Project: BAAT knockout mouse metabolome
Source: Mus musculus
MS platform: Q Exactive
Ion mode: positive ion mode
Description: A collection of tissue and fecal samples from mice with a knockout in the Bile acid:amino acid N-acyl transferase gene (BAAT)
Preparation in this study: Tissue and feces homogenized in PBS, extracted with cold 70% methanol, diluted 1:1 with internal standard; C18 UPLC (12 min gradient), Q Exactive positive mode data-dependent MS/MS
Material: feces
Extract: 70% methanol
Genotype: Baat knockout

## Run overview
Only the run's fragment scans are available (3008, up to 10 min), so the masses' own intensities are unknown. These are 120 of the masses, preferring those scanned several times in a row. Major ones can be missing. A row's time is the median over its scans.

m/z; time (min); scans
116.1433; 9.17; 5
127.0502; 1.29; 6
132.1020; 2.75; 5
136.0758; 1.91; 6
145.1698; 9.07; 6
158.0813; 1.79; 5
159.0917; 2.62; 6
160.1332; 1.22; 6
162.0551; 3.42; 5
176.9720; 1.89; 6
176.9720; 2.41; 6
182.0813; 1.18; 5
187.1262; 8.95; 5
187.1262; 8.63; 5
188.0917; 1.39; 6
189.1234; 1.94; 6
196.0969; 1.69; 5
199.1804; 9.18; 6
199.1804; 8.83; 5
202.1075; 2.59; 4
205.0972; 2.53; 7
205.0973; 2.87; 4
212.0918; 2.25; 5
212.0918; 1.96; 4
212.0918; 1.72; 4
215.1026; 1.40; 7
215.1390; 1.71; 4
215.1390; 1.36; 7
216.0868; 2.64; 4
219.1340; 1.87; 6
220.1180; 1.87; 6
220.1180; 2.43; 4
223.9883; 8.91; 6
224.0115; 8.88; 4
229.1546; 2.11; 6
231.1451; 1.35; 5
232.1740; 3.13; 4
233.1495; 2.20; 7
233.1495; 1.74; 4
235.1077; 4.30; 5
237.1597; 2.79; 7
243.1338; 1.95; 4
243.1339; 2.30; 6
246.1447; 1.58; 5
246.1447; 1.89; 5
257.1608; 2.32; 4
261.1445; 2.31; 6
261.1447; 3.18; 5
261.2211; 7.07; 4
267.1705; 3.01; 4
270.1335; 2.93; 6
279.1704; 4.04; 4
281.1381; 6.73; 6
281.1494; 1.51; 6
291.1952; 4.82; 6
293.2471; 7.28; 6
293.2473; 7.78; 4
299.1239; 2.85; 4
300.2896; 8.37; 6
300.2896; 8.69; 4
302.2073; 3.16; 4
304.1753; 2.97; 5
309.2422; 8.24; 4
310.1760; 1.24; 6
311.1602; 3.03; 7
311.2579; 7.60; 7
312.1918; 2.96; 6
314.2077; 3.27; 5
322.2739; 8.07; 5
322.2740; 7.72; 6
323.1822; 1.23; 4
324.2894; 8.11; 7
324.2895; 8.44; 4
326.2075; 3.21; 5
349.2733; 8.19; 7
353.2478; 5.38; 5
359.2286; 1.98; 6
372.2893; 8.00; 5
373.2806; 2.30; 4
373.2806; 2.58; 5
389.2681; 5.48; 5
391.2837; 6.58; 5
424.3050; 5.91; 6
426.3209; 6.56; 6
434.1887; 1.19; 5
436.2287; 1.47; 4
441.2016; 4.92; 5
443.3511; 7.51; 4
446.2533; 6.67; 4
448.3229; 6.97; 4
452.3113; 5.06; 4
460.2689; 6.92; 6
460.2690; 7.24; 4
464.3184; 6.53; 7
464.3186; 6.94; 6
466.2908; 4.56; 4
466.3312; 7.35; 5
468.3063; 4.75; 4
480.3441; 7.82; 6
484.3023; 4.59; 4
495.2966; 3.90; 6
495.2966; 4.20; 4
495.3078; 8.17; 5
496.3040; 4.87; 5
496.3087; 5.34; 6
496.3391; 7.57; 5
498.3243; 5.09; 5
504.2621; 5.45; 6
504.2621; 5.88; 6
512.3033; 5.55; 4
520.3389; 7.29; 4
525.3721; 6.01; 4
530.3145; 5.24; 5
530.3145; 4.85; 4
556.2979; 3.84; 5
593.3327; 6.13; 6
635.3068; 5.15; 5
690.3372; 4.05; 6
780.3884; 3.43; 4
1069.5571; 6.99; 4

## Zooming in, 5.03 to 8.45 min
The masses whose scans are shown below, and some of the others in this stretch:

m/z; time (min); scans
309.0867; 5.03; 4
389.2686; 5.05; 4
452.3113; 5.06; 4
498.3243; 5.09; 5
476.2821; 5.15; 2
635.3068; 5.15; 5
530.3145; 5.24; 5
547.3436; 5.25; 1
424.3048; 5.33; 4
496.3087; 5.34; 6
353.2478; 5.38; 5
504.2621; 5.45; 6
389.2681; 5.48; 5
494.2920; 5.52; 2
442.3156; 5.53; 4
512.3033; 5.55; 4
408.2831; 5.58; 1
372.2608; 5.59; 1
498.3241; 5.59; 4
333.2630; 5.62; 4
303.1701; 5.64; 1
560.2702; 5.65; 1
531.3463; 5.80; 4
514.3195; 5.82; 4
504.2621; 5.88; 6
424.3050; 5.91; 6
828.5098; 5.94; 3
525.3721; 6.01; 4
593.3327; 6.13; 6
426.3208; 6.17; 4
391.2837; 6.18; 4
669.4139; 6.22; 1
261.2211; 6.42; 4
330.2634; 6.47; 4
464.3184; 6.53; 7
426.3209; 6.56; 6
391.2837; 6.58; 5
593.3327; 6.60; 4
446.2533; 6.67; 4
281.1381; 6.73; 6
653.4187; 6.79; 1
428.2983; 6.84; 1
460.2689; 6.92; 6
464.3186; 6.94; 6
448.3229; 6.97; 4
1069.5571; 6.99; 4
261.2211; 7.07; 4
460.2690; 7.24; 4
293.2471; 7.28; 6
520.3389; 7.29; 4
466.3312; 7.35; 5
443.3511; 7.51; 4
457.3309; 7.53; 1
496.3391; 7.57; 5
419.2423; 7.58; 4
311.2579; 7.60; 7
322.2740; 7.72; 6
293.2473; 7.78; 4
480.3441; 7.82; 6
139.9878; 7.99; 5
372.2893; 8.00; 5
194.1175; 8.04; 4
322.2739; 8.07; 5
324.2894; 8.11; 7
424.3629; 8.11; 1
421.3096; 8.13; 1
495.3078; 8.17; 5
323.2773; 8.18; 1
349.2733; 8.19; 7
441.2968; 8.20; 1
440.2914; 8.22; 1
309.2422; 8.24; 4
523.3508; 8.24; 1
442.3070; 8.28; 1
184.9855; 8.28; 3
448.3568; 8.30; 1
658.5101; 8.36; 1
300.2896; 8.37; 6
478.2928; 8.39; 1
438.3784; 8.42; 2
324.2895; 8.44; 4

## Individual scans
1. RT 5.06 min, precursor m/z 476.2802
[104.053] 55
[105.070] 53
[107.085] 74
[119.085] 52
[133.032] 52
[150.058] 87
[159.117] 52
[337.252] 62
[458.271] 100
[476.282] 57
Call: Composition C27H42NO4S+; not identified further. Confidence 0.98. Class: Steroids and steroid derivatives. May be an in-source fragment.
Peaks:
  104.053 = C4H10NS+
  105.070 = C8H9+
  107.085 = C8H11+
  119.085 = C9H11+
  133.032 = C5H9O2S+
  150.058 = C5H12NO2S+
  159.117 = C12H15+
  337.252 = C24H33O+
  458.271 = C27H40NO3S+
  476.282 = precursor

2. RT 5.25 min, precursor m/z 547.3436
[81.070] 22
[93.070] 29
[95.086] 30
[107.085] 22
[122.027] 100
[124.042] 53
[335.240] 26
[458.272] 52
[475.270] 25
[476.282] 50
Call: Low-mass fragments fit 107.085 C8H11+, 95.086 C7H11+, 93.070 C7H9+, 81.070 C6H9+. Formula: undetermined. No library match.

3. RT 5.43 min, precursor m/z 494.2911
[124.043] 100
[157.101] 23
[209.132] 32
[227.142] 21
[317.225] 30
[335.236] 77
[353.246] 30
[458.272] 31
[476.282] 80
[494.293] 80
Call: Ion formula probably C27H44NO5S+. Confidence 0.83. Class: Steroids and steroid derivatives.
Peaks:
  124.043 = C3H10NO2S+
  157.101 = C12H13+
  209.132 = C16H17+
  317.225 = C24H29+
  335.236 = C24H31O+
  353.246 = C24H33O2+
  458.272 = C27H40NO3S+
  476.282 = C27H42NO4S+
  494.293 = precursor

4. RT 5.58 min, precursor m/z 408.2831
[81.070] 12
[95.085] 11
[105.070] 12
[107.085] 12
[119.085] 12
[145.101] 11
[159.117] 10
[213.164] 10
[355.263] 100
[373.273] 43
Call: Ion formula probably C24H39O5+. What was isolated is the M+1 isotope of that ion.

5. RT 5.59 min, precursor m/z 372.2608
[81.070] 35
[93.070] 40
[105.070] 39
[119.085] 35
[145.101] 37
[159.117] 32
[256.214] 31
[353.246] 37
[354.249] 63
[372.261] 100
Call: C24H35O3+; most likely C24H38O5 as [M+H-2H2O]+. No structure assigned. Confidence 0.76. Class: Steroids and steroid derivatives. What was isolated is the M+1 isotope of that ion.

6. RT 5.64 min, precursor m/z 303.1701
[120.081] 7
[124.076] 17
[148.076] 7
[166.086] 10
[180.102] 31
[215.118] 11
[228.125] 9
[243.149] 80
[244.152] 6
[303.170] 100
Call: [M+H]+ of C17H22N2O3; a weak lead is CCC1=C(C)C(=O)NC1=Cc1[nH]c(C)c(CCC(=O)O)c1C or something close to it. Confidence 0.51.
Chance of each structure for C17H22N2O3 [M+H]+:
  CCC1=C(C)C(=O)NC1=Cc1[nH]c(C)c(CCC(=O)O)c1C: 0.36
  CCC1=C(CC)C(=Cc2[nH]cc(CCC(=O)O)c2C)NC1=O: 0.03
  other: 0.61
Peaks:
  120.081 = C8H10N+
  124.076 = C7H10NO+
  148.076 = C9H10NO+
  166.086 = C9H12NO2+
  180.102 = C10H14NO2+
  215.118 = C13H15N2O+
  228.125 = C14H16N2O+•
  243.149 = C15H19N2O+
  303.170 = precursor

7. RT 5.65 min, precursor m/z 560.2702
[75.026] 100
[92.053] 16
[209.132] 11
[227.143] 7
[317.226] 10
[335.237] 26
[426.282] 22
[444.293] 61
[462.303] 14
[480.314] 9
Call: Ion formula probably C27H46NO7S2+. Confidence 0.67.
Chance of each structure for C27H45NO7S2 [M+H]+:
  CSCCNC(=O)CCC(C)C1CCC2C3C(=O)CC4CC(OS(=O)(=O)O)CCC4(C)C3CC(O)C12C (in silico): 0.12
  other: 0.88
Peaks:
  75.026 = C3H7S+
  92.053 = C3H10NS+
  209.132 = C16H17+
  227.143 = C16H19O+
  317.226 = C24H29+
  335.237 = C24H31O+
  462.303 = C27H44NO3S+
  480.314 = C27H46NO4S+

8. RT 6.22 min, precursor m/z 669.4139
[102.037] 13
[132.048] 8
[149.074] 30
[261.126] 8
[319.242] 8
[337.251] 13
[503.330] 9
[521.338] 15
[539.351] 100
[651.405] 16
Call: Losses from the precursor: H2O to 651.405. Tentative formulas, best first: C35H61N2O8S+ 0.20. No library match.

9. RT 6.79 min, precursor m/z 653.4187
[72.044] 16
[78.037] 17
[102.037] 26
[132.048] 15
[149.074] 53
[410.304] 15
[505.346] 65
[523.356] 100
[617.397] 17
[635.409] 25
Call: Losses from the precursor: H2O to 635.409, 2 H2O to 617.397. Low-mass fragments fit 72.044 C3H6NO+. Tentative formulas, best first: C35H61N2O7S+ 0.27. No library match.

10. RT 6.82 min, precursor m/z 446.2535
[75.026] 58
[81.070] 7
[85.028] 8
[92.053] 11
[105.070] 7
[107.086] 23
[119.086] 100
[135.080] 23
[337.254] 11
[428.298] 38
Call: C25H36NO6+; most likely C25H32O6 as [M+NH4]+. No structure assigned. This scan alone may not settle the call. Confidence 0.82.
Chance of each structure for C25H32O6 [M+NH4]+:
  Cc1ccc(C2OC(C(O)CO)C3OC(c4ccc(C)c(C)c4)OC(C)C3O2)cc1C: 0.11
  Cc1ccc(C2OC3COC(c4ccc(C(C)C)cc4)OC3C(C(O)CO)O2)cc1C: 0.07
  Cc1ccc(C2OCC3OC(c4ccc(C(C)C)cc4)OC(C(O)CO)C3O2)cc1C: 0.04
  other: 0.78
Peaks:
  81.070 = C6H9+
  85.028 = C4H5O2+
  105.070 = C8H9+
  107.086 = C8H11+
  119.086 = C9H11+
  135.080 = C9H11O+

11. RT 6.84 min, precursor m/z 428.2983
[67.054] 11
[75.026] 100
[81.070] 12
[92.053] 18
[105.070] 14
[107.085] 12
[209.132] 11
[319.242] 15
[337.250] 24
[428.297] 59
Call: Ion formula probably C27H42NOS+. Confidence 0.51.
Chance of each structure for C27H45NO3S [M+H-2H2O]+:
  CSCCNC(=O)CCC(C)C1CCC2C3C=CC4CC(O)CCC4(C)C3CC(O)C12C (in silico): 0.19
  other: 0.81
Peaks:
  67.054 = C5H7+
  75.026 = C3H7S+
  81.070 = C6H9+
  92.053 = C3H10NS+
  105.070 = C8H9+
  107.085 = C8H11+
  209.132 = C16H17+
  319.242 = C24H31+
  428.297 = precursor

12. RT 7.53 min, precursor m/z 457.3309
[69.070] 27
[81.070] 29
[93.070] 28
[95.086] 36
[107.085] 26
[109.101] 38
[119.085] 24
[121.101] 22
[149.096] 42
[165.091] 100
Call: Composition C29H45O4+; not identified further. Confidence 0.98. Class: Prenol lipids. This scan alone may not settle the call.
Peaks:
  69.070 = C5H9+
  81.070 = C6H9+
  93.070 = C7H9+
  95.086 = C7H11+
  107.085 = C8H11+
  109.101 = C8H13+
  119.085 = C9H11+
  121.101 = C9H13+
  149.096 = C10H13O+
  165.091 = C10H13O2+

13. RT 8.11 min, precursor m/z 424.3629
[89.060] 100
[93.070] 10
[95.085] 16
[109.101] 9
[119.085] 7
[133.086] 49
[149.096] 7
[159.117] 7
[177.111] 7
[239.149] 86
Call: Likely Laureth-5, CCCCCCCCCCCCOCCOCCOCCOCCOCCO or a close isomer (C22H46O6, [M+NH4]+). Confidence 0.74. Class: Organooxygen compounds.
Chance of each structure for C22H46O6 [M+NH4]+:
  Laureth-5, CCCCCCCCCCCCOCCOCCOCCOCCOCCO: 0.18
  CCCCCCCCCCC(C)OCCOCCOCCOCCOCCO: 0.08
  CCCCCCCCCC(CC)OCCOCCOCCOCCOCCO: 0.05
  other: 0.69
Peaks:
  93.070 = C7H9+
  95.085 = C7H11+
  109.101 = C8H13+
  119.085 = C9H11+
  149.096 = C10H13O+
  159.117 = C12H15+
  239.149 = C10H23O6+

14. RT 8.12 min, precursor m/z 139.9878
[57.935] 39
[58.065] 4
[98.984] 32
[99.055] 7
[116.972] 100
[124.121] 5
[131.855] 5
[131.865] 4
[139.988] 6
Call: Reads as inorganic or metal-containing ion. Confidence 0.80.

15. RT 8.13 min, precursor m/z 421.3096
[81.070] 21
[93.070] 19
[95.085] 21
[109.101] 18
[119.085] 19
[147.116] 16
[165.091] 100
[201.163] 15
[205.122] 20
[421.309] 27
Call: Ion formula probably C29H41O2+. Confidence 0.76.
Chance of each structure:
  CC(C)=CCCC(C)=CC=CC(C)=CC=CC1(C)CCc2c(C)c(O)c(C)c(C)c2O1 as [M+H]+: 0.19
  COc1cc(C)c(OC)c(CC=C(C)CC(O)C=C(C)CCC=C(C)C(O)CC=C(C)C)c1 as [M+H-2H2O]+ (in silico): 0.05
  CC(=CCCC(C)=CCCC1(C)CCc2c(C)c(O)c(C)c(C)c2O1)CCC=C(CO)CO as [M+H-2H2O]+: 0.03
  other: 0.73
Peaks:
  81.070 = C6H9+
  93.070 = C7H9+
  95.085 = C7H11+
  109.101 = C8H13+
  119.085 = C9H11+
  147.116 = C11H15+
  165.091 = C10H13O2+
  201.163 = C15H21+
  205.122 = C13H17O2+
  421.309 = precursor

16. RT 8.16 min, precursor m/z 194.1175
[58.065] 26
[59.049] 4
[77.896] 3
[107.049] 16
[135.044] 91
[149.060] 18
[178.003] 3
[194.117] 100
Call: [M]+ of C11H16NO2; best candidate, uncertain: (4-carboxyphenyl)methyl-trimethylazanium, C[N+](C)(C)Cc1ccc(C(=O)O)cc1. Confidence 0.56.
Chance of each structure for C11H16NO2 [M]+:
  (4-carboxyphenyl)methyl-trimethylazanium, C[N+](C)(C)Cc1ccc(C(=O)O)cc1: 0.56
  (3-carboxyphenyl)methyl-trimethylazanium, C[N+](C)(C)Cc1cccc(C(=O)O)c1: 0.06
  other: 0.38
Peaks:
  58.065 = C3H8N+
  59.049 = C3H7O+
  107.049 = C7H7O+
  135.044 = C8H7O2+
  149.060 = C9H9O2+
  194.117 = precursor

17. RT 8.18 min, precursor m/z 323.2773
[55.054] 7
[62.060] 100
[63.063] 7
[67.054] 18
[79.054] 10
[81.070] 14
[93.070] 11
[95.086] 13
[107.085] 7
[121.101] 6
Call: Likely the lipid NAE 18:3 (C20H35NO2, [M+H]+). What was isolated is the M+1 isotope of that ion. Confidence 0.84.

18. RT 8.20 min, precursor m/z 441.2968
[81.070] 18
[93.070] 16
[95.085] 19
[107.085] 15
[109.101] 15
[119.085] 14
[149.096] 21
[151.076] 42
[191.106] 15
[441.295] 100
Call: [M+Na]+ of C26H42O4; best candidate, uncertain: Maxacalcitol, C=C1C(=CC=C2CCCC3(C)C2CCC3C(C)OCCC(C)(C)O)CC(O)CC1O. This scan alone may not settle the call. Confidence 0.54.
Chance of each structure for C26H42O4 [M+Na]+:
  Maxacalcitol, C=C1C(=CC=C2CCCC3(C)C2CCC3C(C)OCCC(C)(C)O)CC(O)CC1O: 0.54
  CCC1C(=O)C2C3CCC(C(C)CCC(=O)O)C3(C)CCC2C2(C)CCC(O)CC12: 0.07
  C=C1C(=CC=C2CCCC3(C)C2CCC3C(C)COCC(C)(C)O)CC(O)CC1O: 0.04
  CC1OC(O)C2C1C(O)CC1C3(C)CCC4C(C)(C)CCCC4(C)C3CC(=O)C21C: 0.03
  other: 0.32
Peaks:
  81.070 = C6H9+
  93.070 = C7H9+
  95.085 = C7H11+
  107.085 = C8H11+
  109.101 = C8H13+
  119.085 = C9H11+
  149.096 = C10H13O+
  151.076 = C9H11O2+
  191.106 = C12H15O2+
  441.295 = precursor

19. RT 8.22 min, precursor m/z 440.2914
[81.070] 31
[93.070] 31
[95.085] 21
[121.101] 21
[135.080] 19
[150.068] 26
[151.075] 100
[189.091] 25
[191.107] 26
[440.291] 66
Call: Tentative formulas, best first: C24H43NO4P+ 0.55; C26H38N3O3+ 0.43. Top candidate: [M+H]+ of C24H42NO4P. If C24H43NO4P+: peaks explained: 135.080 C9H11O+, 121.101 C9H13+, 95.085 C7H11+, 93.070 C7H9+, 81.070 C6H9+. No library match.

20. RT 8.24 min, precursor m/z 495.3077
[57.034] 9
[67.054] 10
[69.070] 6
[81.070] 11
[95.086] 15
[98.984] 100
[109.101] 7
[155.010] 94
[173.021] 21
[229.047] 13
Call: C24H48O8P+; most likely C24H47O8P as [M+H]+. No structure assigned. Confidence 0.99. Class: Glycerophospholipids.
Peaks:
  57.034 = C3H5O+
  67.054 = C5H7+
  69.070 = C5H9+
  81.070 = C6H9+
  95.086 = C7H11+
  98.984 = H4O4P+
  109.101 = C8H13+
  155.010 = C3H8O5P+
  173.021 = C3H10O6P+
  229.047 = C6H14O7P+

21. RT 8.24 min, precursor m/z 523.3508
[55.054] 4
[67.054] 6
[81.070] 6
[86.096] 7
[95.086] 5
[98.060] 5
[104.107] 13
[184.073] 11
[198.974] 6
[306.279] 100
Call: Ion formula probably C25H52N2O7P+. This ion alone may not settle the call. Confidence 0.57.
Peaks:
  67.054 = C5H7+
  81.070 = C6H9+
  86.096 = C5H12N+
  95.086 = C7H11+
  98.060 = C5H8NO+
  104.107 = C5H14NO+
  184.073 = C5H15NO4P+
  306.279 = C20H36NO+

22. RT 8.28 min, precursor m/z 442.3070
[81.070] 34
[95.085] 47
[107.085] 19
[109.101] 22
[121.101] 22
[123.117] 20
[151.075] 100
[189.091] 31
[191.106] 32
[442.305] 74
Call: Tentative formulas, best first: C26H40N3O3+ 0.68. Top candidate: [M+H]+ of C26H39N3O3. If C26H40N3O3+: fragment formulas: 191.106 C12H15O2+, 189.091 C12H13O2+, 151.075 C9H11O2+, 123.117 C9H15+, 121.101 C9H13+, 109.101 C8H13+, 107.085 C8H11+, 95.085 C7H11+, 81.070 C6H9+. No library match.

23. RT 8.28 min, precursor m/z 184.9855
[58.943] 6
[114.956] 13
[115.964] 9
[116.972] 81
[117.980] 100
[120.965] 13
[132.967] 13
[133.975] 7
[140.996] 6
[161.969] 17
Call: Reads as inorganic or metal-containing ion. Confidence 0.80.

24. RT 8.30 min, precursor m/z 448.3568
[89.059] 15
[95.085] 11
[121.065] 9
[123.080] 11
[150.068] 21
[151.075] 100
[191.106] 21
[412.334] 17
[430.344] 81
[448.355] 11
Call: Low-mass fragments fit 123.080 C8H11O+, 121.065 C8H9O+, 95.085 C7H11+, 89.059 C4H9O2+. Formula: undetermined. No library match.

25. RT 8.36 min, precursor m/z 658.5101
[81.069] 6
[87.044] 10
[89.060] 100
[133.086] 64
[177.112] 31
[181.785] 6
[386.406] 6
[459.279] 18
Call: C33H72NO11+; most likely C33H68O11 as [M+NH4]+. No structure assigned. Confidence 0.78. Class: Organooxygen compounds.
Chance of each structure for C33H68O11 [M+NH4]+:
  C13-Alcohol-10-ethoxylate, CCCCCCCCCCCCCOCCOCCOCCOCCOCCOCCOCCOCCOCCOCCO: 0.23
  CCCCCCCCCCCC(C)OCCOCCOCCOCCOCCOCCOCCOCCOCCOCCO: 0.20
  CC(C)CCCCCCCCCCOCCOCCOCCOCCOCCOCCOCCOCCOCCOCCO: 0.05
  other: 0.52
Peaks:
  81.069 = C6H9+
  87.044 = C4H7O2+
  89.060 = C4H9O2+
  133.086 = C6H13O3+
  177.112 = C8H17O4+
  459.279 = C20H43O11+

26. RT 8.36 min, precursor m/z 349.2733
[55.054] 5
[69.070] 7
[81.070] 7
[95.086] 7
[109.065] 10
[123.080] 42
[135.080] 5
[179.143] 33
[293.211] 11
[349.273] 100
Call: [M+H]+ of C22H36O3; a weak lead is 12,15-Epoxy-13,14-dimethyleicosa-10,12,14-trienoic acid, CCCCCc1oc(C=CCCCCCCCCC(=O)O)c(C)c1C or something close to it. Confidence 0.54. Class: Fatty Acyls.
Peaks:
  55.054 = C4H7+
  69.070 = C5H9+
  81.070 = C6H9+
  95.086 = C7H11+
  109.065 = C7H9O+
  123.080 = C8H11O+
  135.080 = C9H11O+
  179.143 = C12H19O+
  293.211 = C18H29O3+
  349.273 = precursor

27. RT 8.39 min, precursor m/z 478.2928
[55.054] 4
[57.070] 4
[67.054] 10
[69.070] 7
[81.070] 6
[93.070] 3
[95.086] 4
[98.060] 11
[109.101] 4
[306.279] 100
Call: Likely GP-NAE 18:2, CCCCCC=CCC=CCCCCCCCC(=O)NCCOP(=O)(O)OCC(O)CO or a close isomer (C23H44NO7P, [M+H]+). Confidence 0.73. Class: Glycerophospholipids.
Peaks:
  55.054 = C4H7+
  67.054 = C5H7+
  69.070 = C5H9+
  81.070 = C6H9+
  95.086 = C7H11+
  98.060 = C5H8NO+
  306.279 = C20H36NO+

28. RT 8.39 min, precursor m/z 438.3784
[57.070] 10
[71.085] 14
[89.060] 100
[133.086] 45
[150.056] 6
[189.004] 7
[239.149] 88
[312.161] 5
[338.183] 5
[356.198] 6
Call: C23H52NO6+; most likely C23H48O6 as [M+NH4]+. No structure assigned. Confidence 0.86. Class: Organooxygen compounds.
Chance of each structure for C23H48O6 [M+NH4]+:
  2-[2-[2-[2-(2-tridecoxyethoxy)ethoxy]ethoxy]ethoxy]ethanol, CCCCCCCCCCCCCOCCOCCOCCOCCOCCO: 0.20
  CCCCCCCCCCCC(C)OCCOCCOCCOCCOCCO (in silico): 0.11
  other: 0.69
Peaks:
  57.070 = C4H9+
  71.085 = C5H11+
  239.149 = C10H23O6+

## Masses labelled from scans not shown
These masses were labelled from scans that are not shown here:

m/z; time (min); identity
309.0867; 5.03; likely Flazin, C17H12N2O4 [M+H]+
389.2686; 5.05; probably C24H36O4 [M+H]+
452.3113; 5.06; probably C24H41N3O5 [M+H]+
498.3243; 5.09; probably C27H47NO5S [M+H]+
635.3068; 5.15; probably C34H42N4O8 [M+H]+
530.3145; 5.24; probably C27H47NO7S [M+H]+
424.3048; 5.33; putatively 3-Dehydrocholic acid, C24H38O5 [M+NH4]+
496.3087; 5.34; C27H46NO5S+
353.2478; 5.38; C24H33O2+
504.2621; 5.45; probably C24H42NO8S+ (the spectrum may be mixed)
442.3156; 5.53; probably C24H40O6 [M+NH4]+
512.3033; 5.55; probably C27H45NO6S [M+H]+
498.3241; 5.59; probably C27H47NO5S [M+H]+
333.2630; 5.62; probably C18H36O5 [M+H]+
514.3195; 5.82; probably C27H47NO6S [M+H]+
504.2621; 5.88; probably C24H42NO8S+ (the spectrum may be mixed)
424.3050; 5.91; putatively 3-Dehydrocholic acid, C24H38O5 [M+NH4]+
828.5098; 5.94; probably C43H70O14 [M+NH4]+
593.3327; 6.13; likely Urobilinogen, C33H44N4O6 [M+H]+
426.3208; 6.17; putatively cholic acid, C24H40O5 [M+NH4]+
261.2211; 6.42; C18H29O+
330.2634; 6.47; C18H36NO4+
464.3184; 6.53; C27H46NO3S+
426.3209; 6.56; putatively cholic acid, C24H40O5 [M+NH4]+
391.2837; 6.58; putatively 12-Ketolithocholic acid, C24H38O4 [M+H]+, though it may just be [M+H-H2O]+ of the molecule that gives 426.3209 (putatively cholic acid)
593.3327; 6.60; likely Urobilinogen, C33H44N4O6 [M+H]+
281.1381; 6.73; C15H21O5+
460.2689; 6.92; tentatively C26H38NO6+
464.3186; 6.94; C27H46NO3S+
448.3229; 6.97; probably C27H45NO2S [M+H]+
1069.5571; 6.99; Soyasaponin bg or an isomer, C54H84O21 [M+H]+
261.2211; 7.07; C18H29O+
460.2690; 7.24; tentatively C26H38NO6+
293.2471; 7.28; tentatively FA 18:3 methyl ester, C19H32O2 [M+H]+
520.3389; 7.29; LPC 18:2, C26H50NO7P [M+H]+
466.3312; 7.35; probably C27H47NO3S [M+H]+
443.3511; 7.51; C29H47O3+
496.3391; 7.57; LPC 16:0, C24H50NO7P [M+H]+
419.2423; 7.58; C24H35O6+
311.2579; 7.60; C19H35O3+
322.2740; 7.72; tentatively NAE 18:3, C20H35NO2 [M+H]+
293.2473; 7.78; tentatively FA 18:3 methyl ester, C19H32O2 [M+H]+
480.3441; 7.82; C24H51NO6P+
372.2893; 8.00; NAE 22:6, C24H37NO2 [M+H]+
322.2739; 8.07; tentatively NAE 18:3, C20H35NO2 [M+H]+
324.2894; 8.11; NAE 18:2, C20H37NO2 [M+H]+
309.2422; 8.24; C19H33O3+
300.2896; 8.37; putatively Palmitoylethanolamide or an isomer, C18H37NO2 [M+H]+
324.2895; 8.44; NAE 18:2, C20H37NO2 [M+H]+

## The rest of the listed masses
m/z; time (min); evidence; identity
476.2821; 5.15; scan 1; C27H42NO4S+
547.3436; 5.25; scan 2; unassigned
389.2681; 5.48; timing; probably [M+H-2H2O]+ of the molecule that gives 442.3156 (C24H40O6)
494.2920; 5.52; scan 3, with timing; probably [M+H-H2O]+ of the molecule that gives 512.3033 (C27H45NO6S)
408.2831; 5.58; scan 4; perhaps an isotope peak of C24H39O5+
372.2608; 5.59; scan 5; perhaps an isotope peak of C24H35O3+
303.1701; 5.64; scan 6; tentatively CCC1=C(C)C(=O)NC1=Cc1[nH]c(C)c(CCC(=O)O)c1C or an isomer, C17H22N2O3 [M+H]+
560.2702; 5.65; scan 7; tentatively C27H46NO7S2+
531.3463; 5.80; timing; probably [M+NH4]+ of the molecule that gives 514.3195 (C27H47NO6S)
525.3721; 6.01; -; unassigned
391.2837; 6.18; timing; probably [M+H-H2O]+ of the molecule that gives 426.3208 (putatively cholic acid)
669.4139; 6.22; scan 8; unassigned
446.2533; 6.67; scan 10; probably C25H32O6 [M+NH4]+
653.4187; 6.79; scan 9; unassigned
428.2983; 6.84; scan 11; tentatively C27H42NOS+
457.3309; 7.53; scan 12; probably C29H45O4+
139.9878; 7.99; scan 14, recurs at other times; probably an inorganic or metal-containing ion (perhaps background, or a peak's tail)
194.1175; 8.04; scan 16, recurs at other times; tentatively (4-carboxyphenyl)methyl-trimethylazanium, C11H16NO2 [M]+, usually a lab contaminant (perhaps background, or a peak's tail)
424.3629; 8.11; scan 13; likely Laureth-5 or an isomer, C22H46O6 [M+NH4]+, usually a lab contaminant
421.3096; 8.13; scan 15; tentatively C29H41O2+
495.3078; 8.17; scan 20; probably C24H47O8P [M+H]+
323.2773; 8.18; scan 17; perhaps an isotope peak of C20H36NO2+
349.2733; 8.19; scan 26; tentatively 12,15-Epoxy-13,14-dimethyleicosa-10,12,14-trienoic acid or an isomer, C22H36O3 [M+H]+
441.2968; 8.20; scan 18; tentatively Maxacalcitol, C26H42O4 [M+Na]+
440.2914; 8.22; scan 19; unassigned
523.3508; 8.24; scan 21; tentatively C25H52N2O7P+
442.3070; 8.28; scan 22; unassigned
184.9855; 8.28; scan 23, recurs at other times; probably an inorganic or metal-containing ion (perhaps background, or a peak's tail)
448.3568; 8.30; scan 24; unassigned
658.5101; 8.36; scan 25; probably C33H68O11 [M+NH4]+
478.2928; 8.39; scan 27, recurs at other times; likely GP-NAE 18:2 or an isomer, C23H44NO7P [M+H]+ (perhaps background, or a peak's tail)
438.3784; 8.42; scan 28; probably C23H48O6 [M+NH4]+

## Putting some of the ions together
- At 5.53 min, 2 masses probably come from one molecule, C24H40O6: 442.3156 [M+NH4]+ and 389.2681 [M+H-2H2O]+.
- At 5.55 min, 2 masses probably come from one molecule, C27H45NO6S: 512.3033 [M+H]+ and 494.2920 [M+H-H2O]+.
- At 5.82 min, 2 masses probably come from one molecule, C27H47NO6S: 514.3195 [M+H]+ and 531.3463 [M+NH4]+.
- At 6.17 min, 2 masses probably come from one molecule, putatively cholic acid (C24H40O5): 426.3208 [M+NH4]+ and 391.2837 [M+H-H2O]+.